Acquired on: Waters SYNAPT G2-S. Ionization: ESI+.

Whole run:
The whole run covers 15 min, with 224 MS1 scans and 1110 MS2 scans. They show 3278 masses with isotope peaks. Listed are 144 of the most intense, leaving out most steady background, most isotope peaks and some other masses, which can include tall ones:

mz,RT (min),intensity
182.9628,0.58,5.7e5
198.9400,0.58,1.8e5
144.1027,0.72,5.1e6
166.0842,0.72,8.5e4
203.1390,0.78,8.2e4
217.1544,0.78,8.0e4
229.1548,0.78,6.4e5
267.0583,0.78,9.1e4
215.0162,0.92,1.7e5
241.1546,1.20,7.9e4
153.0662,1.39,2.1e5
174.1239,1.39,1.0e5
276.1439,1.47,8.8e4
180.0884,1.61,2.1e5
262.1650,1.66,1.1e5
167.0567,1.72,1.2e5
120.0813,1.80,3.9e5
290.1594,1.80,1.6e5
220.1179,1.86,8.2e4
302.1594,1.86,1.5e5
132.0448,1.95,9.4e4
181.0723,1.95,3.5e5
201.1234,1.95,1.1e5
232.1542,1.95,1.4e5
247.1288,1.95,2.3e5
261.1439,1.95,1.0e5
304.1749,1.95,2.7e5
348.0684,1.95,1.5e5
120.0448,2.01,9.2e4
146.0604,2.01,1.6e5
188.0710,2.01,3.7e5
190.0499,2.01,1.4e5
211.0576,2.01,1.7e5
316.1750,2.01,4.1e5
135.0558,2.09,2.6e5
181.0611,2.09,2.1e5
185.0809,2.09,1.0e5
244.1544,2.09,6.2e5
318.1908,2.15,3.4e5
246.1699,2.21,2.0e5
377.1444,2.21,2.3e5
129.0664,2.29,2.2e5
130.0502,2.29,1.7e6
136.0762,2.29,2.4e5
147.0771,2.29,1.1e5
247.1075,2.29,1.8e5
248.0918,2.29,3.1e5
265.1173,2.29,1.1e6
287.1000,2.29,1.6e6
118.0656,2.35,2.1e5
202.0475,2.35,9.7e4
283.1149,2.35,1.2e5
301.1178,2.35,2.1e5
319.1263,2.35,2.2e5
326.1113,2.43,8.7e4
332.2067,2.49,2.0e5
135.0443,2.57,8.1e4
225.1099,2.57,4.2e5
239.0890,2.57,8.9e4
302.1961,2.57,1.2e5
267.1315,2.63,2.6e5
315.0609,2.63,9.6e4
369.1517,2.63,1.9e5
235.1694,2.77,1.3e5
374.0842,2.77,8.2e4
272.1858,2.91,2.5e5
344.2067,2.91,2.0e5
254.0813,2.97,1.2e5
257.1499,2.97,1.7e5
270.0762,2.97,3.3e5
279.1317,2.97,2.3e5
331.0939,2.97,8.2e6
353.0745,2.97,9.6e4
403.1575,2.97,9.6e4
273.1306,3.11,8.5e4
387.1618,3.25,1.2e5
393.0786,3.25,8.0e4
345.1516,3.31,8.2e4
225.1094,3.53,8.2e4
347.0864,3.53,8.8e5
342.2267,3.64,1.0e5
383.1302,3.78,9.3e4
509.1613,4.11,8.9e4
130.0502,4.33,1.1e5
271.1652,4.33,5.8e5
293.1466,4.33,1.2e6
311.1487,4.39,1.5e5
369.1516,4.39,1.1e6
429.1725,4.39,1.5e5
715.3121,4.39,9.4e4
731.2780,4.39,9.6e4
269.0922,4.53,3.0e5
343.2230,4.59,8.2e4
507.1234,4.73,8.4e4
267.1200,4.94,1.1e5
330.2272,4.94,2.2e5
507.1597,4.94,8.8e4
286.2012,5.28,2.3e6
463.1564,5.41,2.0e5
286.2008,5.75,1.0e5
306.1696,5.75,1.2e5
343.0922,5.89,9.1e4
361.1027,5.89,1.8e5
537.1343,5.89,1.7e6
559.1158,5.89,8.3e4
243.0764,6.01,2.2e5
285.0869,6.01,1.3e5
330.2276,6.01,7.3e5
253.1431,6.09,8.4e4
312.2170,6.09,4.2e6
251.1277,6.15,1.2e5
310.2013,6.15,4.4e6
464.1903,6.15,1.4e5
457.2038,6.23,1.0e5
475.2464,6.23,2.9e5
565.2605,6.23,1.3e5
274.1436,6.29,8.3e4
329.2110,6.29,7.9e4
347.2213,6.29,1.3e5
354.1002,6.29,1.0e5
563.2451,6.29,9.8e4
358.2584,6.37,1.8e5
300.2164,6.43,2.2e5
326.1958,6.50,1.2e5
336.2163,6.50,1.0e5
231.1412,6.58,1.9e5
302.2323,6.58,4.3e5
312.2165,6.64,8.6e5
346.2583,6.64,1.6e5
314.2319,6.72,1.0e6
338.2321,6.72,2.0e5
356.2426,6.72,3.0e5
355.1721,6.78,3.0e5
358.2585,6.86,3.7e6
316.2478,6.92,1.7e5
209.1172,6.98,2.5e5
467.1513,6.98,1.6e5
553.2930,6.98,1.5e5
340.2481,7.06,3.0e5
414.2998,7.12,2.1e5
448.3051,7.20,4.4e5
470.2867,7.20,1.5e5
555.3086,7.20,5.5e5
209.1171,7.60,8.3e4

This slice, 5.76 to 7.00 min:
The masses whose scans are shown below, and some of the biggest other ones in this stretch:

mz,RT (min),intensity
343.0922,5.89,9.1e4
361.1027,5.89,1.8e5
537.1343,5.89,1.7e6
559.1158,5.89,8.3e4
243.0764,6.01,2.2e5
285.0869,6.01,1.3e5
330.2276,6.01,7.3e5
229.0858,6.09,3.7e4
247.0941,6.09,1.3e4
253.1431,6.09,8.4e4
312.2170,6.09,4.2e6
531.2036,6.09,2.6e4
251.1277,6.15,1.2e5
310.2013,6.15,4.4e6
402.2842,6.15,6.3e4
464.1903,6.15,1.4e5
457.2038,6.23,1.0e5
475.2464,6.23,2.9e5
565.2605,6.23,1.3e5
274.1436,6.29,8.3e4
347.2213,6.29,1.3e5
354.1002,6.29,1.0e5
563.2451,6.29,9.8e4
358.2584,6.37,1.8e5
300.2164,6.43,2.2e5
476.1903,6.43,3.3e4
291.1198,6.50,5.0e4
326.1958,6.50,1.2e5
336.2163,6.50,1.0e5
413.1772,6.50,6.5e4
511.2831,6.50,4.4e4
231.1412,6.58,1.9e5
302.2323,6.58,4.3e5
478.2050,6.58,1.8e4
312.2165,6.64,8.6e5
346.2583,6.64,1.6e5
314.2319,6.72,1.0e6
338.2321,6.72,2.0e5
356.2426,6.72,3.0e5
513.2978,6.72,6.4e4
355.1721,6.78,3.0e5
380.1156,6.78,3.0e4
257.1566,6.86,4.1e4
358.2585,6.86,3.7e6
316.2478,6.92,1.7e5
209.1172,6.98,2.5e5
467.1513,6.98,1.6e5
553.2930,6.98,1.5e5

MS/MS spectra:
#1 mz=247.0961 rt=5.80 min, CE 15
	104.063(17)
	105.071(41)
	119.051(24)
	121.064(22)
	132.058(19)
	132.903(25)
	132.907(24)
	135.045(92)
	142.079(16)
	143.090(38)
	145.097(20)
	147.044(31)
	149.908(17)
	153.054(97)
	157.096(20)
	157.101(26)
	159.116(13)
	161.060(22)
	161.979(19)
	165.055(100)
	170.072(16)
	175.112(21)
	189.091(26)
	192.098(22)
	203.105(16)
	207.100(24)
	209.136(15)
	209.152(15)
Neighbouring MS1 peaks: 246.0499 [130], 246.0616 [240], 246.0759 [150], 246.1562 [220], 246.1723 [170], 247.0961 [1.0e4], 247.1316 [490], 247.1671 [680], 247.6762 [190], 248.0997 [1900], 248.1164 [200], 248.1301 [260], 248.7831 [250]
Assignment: Ion formula probably C14H15O4+.
Fragment ions: 203.105 C13H15O2+ (CO2 lost); 189.091 C12H13O2+ (C2H2O2 lost); 175.112 C12H15O+ (C2O3 lost); 165.055 C9H9O3+ (C5H6O lost); 161.060 C10H9O2+ (C4H6O2 lost); 159.116 C12H15+ (C2O4 lost); 157.101 C12H13+ (C2H2O4 lost); 153.054 C8H9O3+ (C6H6O lost); 147.044 C9H7O2+ (C5H8O2 lost); 135.045 C8H7O2+ (C6H8O2 lost); 121.064 C8H9O+ (C6H6O3 lost); 105.071 C8H9+ (C6H6O4 lost)

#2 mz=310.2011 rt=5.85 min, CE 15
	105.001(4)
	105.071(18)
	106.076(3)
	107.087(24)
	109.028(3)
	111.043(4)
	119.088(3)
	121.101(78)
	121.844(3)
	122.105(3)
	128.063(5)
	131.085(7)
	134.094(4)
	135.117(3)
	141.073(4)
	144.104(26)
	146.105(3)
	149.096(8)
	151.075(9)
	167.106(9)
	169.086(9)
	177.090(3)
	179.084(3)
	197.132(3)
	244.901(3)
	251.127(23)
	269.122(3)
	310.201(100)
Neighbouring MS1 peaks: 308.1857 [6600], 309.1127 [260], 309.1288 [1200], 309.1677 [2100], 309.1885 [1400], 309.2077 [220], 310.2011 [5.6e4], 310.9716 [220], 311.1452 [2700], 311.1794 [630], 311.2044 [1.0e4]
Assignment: The ion is C17H28NO4+.
Fragment ions: 310.201 precursor; 251.127 C14H19O4+ (C3H9N lost); 169.086 C9H13O3+ (C8H15NO lost); 167.106 C10H15O2+ (C7H13NO2 lost); 151.075 C9H11O2+ (C8H17NO2 lost); 149.096 C10H13O+ (C7H15NO3 lost); 131.085 C10H11+ (C7H17NO4 lost); 121.101 C9H13+ (C8H15NO4 lost); 111.043 C6H7O2+ (C11H21NO2 lost); 109.028 C6H5O2+; 107.087 C8H11+; 105.071 C8H9+

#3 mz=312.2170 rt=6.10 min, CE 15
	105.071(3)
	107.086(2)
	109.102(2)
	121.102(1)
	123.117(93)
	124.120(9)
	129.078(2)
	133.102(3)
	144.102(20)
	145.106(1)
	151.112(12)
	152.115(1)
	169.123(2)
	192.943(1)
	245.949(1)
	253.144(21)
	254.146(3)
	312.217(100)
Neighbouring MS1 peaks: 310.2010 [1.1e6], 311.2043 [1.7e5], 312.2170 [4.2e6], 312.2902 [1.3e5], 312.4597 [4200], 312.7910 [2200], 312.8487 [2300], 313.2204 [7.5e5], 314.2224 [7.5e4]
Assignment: The ion is C17H30NO4+.
Fragment ions: 312.217 precursor; 253.144 C14H21O4+ (C3H9N lost); 151.112 C10H15O+ (C7H15NO3 lost); 144.102 C7H14NO2+ (C10H16O2 lost); 123.117 C9H15+ (C8H15NO4 lost)
Candidates for C17H29NO4 [M+H]+, with the chance of each: CC(C)=CCCC(C)=CC(=O)OC(CC(=O)[O-])C[N+](C)(C)C: 23%; something else: 77%

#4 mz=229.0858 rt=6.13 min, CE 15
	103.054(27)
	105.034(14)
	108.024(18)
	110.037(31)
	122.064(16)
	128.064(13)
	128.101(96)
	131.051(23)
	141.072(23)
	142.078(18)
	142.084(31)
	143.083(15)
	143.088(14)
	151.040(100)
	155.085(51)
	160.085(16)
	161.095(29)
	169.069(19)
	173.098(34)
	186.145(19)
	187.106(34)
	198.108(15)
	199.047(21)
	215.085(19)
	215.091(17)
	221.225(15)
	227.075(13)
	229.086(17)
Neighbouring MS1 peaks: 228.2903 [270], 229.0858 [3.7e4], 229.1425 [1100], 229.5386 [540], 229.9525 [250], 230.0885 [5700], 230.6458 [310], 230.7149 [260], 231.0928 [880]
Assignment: The ion is C14H13O3+. Some main peaks are unassigned, so the spectrum may be mixed.

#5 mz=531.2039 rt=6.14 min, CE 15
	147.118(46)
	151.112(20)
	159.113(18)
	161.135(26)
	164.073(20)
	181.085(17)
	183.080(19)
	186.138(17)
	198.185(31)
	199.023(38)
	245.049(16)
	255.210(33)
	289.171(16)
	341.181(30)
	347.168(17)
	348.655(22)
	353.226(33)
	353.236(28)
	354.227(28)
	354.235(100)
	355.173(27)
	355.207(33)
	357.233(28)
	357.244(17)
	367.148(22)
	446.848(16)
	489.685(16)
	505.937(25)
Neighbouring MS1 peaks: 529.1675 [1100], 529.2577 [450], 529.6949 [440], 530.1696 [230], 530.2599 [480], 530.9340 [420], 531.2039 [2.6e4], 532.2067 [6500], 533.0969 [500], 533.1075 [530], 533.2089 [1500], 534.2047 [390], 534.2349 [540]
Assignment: Ion formula probably C22H36NaO13+. This scan alone may not settle the call.

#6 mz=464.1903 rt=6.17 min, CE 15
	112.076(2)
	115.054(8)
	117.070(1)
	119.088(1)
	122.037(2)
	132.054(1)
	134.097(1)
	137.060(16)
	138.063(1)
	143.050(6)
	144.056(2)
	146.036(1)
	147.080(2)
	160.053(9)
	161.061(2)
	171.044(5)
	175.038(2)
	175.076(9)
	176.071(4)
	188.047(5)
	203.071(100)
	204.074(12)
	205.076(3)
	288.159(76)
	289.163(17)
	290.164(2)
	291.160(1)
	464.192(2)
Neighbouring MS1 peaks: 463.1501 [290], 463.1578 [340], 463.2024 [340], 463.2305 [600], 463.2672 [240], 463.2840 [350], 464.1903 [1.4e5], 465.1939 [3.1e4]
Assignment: C23H30NO9+; most likely C23H29NO9 as [M+H]+. No structure assigned.
Fragment ions: 464.192 precursor; 288.159 C17H22NO3+ (C6H8O6 lost); 203.071 C12H11O3+; 175.076 C11H11O2+; 171.044 C11H7O2+; 143.050 C10H7O+; 137.060 C8H9O2+; 115.054 C9H7+
Candidates for C23H29NO9 [M+H]+, with the chance of each: COc1cc(C=CC=CC(=O)N2CCCCC2)ccc1OC1OC(C(=O)O)C(O)C(O)C1O (in silico): 21%; COc1ccc(C=CC=CC(=O)N2CCCCC2)cc1OC1OC(C(=O)O)C(O)C(O)C1O (in silico): 3%; something else: 76%

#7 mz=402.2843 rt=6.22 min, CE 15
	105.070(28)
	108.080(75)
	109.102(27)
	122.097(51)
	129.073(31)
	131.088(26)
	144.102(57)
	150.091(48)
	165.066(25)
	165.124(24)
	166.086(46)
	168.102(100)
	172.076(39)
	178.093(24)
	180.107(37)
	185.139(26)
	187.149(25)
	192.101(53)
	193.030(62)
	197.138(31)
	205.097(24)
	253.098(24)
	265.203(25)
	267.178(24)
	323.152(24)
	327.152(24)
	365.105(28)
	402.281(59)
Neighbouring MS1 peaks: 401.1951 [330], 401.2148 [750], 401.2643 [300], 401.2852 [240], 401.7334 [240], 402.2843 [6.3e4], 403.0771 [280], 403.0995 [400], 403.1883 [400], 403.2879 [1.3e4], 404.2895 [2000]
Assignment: Fragments with one fitting formula: 122.097 C8H12N+, 109.102 C8H13+, 105.070 C8H9+. Formula: undetermined. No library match.

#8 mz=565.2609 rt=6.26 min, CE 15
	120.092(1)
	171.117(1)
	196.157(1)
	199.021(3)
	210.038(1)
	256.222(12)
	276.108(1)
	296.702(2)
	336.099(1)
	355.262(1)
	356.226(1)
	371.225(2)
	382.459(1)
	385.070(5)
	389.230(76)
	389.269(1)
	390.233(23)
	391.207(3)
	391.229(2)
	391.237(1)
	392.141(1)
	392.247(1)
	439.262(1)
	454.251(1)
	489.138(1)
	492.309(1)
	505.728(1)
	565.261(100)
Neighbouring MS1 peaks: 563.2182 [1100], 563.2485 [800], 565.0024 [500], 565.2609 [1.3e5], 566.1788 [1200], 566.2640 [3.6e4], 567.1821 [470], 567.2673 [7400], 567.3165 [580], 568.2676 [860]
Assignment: C27H42NaO11+; most likely C27H42O11 as [M+Na]+. No structure assigned.
Fragment ions: 565.261 precursor; 391.207 C20H32NaO6+ (C7H10O5 lost); 389.230 C21H34NaO5+ (C6H8O6 lost)
Candidates for C27H42O11 [M+Na]+, with the chance of each: Cortolone-3-glucuronide, CC12CC(OC3OC(C(=O)O)C(O)C(O)C3O)CCC1CCC1C2C(=O)CC2(C)C1CCC2(O)C(O)CO: 21%; CC12CCC(O)CC1CCC1C2C(O)CC2(C)C1CCC2(O)C(=O)COC1OC(C(=O)O)C(O)C(O)C1O: 11%; CC12CCC(OC3OC(C(=O)O)C(O)C(O)C3O)CC1CCC1C2C(O)CC2(C)C1CCC2(O)C(=O)CO: 8%; CC12CC(=O)C(OC3OC(C(=O)O)C(O)C(O)C3O)CC1CCC1C2C(O)CC2(C)C1CCC2(O)CCO: 5%; something else: 55%

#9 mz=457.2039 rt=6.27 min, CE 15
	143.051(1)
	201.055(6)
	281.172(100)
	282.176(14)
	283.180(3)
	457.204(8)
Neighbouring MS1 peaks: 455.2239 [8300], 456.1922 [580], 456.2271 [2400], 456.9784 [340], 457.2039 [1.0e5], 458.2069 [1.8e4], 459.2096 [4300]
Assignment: Likely metal adduct ion.

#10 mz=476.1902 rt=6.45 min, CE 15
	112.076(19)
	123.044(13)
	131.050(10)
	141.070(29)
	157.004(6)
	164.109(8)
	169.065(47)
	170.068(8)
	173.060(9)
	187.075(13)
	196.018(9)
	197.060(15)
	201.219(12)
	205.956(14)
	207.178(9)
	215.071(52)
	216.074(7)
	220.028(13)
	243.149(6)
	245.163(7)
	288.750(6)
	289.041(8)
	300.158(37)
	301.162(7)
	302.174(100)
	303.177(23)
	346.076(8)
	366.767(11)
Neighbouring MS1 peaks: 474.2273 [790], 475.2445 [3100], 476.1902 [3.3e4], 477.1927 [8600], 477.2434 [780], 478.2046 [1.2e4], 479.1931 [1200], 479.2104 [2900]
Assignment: Ion formula probably C24H30NO9+.
Fragment ions: 302.174 C18H24NO3+ (C6H6O6 lost); 300.158 C18H22NO3+ (C6H8O6 lost); 215.071 C13H11O3+; 205.956 C4NO9+; 197.060 C13H9O2+; 187.075 C12H11O2+; 173.060 C11H9O2+; 169.065 C12H9O+; 141.070 C11H9+; 131.050 C9H7O+; 123.044 C7H7O2+; 112.076 C6H10NO+

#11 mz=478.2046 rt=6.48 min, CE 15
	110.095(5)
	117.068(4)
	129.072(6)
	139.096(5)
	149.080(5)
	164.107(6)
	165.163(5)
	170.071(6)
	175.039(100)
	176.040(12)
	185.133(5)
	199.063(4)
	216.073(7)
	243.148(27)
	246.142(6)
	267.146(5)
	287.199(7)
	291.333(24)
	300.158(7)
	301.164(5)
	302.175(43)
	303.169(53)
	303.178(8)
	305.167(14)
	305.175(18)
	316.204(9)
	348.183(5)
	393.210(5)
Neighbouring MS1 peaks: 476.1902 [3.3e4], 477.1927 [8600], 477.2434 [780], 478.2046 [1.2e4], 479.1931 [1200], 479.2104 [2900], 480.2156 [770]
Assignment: Ion formula probably C24H32NO9+. This scan alone may not settle the call.
Fragment ions: 348.183 C19H26NO5+ (C5H6O4 lost); 305.175 C18H25O4+ (C6H7NO5 lost); 302.175 C18H24NO3+ (C6H8O6 lost); 301.164 C15H25O6+ (C9H7NO3 lost); 300.158 C18H22NO3+ (C6H10O6 lost); 287.199 C19H27O2+ (C5H5NO7 lost); 216.073 C5H14NO8+; 185.133 C14H17+; 175.039 C10H7O3+; 165.163 C12H21+; 164.107 C10H14NO+; 149.080 C6H13O4+

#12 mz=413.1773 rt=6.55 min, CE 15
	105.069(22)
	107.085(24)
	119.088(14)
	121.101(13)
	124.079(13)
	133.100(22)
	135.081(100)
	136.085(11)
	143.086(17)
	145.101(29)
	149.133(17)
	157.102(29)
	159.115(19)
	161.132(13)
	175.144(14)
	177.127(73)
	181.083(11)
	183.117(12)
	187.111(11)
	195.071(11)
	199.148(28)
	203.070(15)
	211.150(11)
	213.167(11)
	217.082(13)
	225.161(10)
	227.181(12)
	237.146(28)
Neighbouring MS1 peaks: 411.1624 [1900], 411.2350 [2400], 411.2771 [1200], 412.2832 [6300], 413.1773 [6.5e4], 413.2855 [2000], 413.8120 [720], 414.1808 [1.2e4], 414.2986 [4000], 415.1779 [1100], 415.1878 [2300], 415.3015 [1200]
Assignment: Losses from the precursor: C6H8O6 to 237.146. Fragments with one fitting formula: 157.102 C12H13+, 149.133 C11H17+, 145.101 C11H13+, 143.086 C11H11+, 121.101 C9H13+. Candidate ion formulas, none certain: C15H29N2O11+ 0.23; C18H30NaO9+ 0.15. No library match.

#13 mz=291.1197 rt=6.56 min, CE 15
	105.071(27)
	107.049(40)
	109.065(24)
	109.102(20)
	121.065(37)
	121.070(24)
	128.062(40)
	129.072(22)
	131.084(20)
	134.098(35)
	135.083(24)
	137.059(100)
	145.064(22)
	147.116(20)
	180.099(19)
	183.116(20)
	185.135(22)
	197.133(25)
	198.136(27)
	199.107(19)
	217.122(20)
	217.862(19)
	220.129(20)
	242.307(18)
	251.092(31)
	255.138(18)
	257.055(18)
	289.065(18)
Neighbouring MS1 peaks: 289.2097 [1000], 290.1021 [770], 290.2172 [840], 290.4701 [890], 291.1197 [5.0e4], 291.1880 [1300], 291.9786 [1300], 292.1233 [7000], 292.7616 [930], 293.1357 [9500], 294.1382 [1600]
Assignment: Losses from the precursor: C6H10O4 to 145.064. Fragments with one fitting formula: 134.098 C9H12N+, 109.102 C8H13+, 105.071 C8H9+. Formula: undetermined. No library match.

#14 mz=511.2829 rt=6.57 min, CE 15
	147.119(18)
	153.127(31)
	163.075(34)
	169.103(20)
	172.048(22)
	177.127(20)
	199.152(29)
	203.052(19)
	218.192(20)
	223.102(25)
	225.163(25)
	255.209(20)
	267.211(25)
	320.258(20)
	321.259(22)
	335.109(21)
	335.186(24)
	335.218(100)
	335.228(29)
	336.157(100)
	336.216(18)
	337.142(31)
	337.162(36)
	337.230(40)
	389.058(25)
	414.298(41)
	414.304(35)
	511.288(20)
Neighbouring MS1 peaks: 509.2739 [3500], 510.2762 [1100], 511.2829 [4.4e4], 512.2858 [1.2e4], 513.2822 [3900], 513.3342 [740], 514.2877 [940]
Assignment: Candidate ion formulas, none certain: C26H43N2O6S+ 0.16. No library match.

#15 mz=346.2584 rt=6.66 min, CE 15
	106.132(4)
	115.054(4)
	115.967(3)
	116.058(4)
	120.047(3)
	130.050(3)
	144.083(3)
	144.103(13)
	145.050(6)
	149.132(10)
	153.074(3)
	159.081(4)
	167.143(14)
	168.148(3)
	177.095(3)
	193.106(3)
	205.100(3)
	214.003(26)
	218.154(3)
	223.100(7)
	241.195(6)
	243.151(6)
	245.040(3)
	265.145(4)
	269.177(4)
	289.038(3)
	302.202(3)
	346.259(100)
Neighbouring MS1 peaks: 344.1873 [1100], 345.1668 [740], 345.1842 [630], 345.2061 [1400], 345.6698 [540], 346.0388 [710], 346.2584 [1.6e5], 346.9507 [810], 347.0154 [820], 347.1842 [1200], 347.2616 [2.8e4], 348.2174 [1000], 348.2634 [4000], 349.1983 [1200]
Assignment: Fragments with one fitting formula: 144.103 C7H14NO2+. Formula: undetermined. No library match.

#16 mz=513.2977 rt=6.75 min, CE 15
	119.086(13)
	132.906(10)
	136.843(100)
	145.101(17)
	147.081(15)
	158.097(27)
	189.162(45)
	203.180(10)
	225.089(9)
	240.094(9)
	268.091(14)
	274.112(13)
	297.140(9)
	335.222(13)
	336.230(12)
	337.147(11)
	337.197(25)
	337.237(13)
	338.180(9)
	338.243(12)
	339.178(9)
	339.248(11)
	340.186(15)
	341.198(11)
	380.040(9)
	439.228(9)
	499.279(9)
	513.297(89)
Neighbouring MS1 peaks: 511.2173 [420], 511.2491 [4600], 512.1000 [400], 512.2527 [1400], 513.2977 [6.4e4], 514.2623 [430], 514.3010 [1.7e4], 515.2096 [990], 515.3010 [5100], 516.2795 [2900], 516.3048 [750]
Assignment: Fragments with one fitting formula: 158.097 C11H12N+, 119.086 C9H11+. Formula: undetermined. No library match.

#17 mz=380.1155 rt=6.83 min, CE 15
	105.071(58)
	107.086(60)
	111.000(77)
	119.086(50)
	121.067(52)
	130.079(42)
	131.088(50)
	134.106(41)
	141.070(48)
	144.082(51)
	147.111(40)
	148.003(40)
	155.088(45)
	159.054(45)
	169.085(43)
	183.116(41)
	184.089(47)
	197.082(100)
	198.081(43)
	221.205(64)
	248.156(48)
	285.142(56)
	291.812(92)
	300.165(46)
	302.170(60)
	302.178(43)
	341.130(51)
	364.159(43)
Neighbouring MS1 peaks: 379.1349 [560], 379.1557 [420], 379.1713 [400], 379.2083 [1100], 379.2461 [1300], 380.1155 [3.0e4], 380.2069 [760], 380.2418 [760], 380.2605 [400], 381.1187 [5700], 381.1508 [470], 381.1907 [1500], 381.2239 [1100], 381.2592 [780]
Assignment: The ion is C18H22NO6S+. This scan alone may not settle the call.

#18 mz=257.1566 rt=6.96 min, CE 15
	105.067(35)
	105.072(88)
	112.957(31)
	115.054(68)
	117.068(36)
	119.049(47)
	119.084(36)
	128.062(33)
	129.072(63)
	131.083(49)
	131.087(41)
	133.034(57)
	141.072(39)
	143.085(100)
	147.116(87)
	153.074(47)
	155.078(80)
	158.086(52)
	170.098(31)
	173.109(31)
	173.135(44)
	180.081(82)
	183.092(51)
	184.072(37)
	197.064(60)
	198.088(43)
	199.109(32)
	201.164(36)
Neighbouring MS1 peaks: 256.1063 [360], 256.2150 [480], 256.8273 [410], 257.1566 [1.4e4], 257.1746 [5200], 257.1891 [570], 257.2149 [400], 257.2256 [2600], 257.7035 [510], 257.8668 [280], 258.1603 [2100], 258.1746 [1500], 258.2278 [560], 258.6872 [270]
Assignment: Fragments with one fitting formula: 131.087 C10H11+. Candidate ion formulas, none certain: C14H25O2S+ 0.23. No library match.

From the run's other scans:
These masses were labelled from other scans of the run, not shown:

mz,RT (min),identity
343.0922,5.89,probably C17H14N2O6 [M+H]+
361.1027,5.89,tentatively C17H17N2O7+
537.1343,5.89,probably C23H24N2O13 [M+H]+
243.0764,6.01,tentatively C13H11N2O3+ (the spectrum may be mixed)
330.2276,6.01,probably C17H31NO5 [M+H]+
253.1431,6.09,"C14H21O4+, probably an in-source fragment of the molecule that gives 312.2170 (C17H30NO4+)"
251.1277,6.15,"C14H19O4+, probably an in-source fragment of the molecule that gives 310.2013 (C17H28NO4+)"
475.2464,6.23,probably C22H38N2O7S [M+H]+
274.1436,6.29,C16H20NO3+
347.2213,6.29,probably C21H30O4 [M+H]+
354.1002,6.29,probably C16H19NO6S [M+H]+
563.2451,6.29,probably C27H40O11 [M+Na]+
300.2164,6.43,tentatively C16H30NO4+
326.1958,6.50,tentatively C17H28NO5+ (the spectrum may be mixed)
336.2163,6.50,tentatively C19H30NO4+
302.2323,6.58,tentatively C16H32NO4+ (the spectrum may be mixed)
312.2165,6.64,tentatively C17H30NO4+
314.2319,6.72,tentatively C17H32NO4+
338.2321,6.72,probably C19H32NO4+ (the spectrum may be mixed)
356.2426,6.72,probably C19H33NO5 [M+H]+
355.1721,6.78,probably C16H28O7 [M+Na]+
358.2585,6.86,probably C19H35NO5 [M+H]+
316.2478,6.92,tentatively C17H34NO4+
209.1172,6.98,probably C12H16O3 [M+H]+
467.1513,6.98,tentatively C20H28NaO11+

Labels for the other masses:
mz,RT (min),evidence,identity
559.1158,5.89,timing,probably [M+Na]+ of the molecule that gives 537.1343 (C23H24N2O13)
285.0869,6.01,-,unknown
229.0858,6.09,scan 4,probably C14H13O3+ (the spectrum may be mixed)
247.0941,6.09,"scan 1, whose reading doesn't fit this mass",unknown
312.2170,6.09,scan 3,C17H30NO4+
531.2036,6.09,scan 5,tentatively C22H36NaO13+
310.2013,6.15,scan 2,C17H28NO4+
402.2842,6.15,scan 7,unknown
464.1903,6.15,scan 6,probably C23H29NO9 [M+H]+
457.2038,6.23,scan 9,probably a metal adduct ion
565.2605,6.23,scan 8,probably C27H42O11 [M+Na]+
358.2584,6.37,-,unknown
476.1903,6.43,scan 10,tentatively C24H30NO9+
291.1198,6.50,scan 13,unknown
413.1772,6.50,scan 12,unknown
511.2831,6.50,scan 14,unknown
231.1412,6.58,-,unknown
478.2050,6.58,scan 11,tentatively C24H32NO9+
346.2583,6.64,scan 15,unknown
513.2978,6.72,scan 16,unknown
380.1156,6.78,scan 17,probably C18H22NO6S+
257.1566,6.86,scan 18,unknown
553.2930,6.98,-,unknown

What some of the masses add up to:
- At 5.89 min, 2 masses probably come from one molecule, C23H24N2O13: 537.1343 [M+H]+ and 559.1158 [M+Na]+.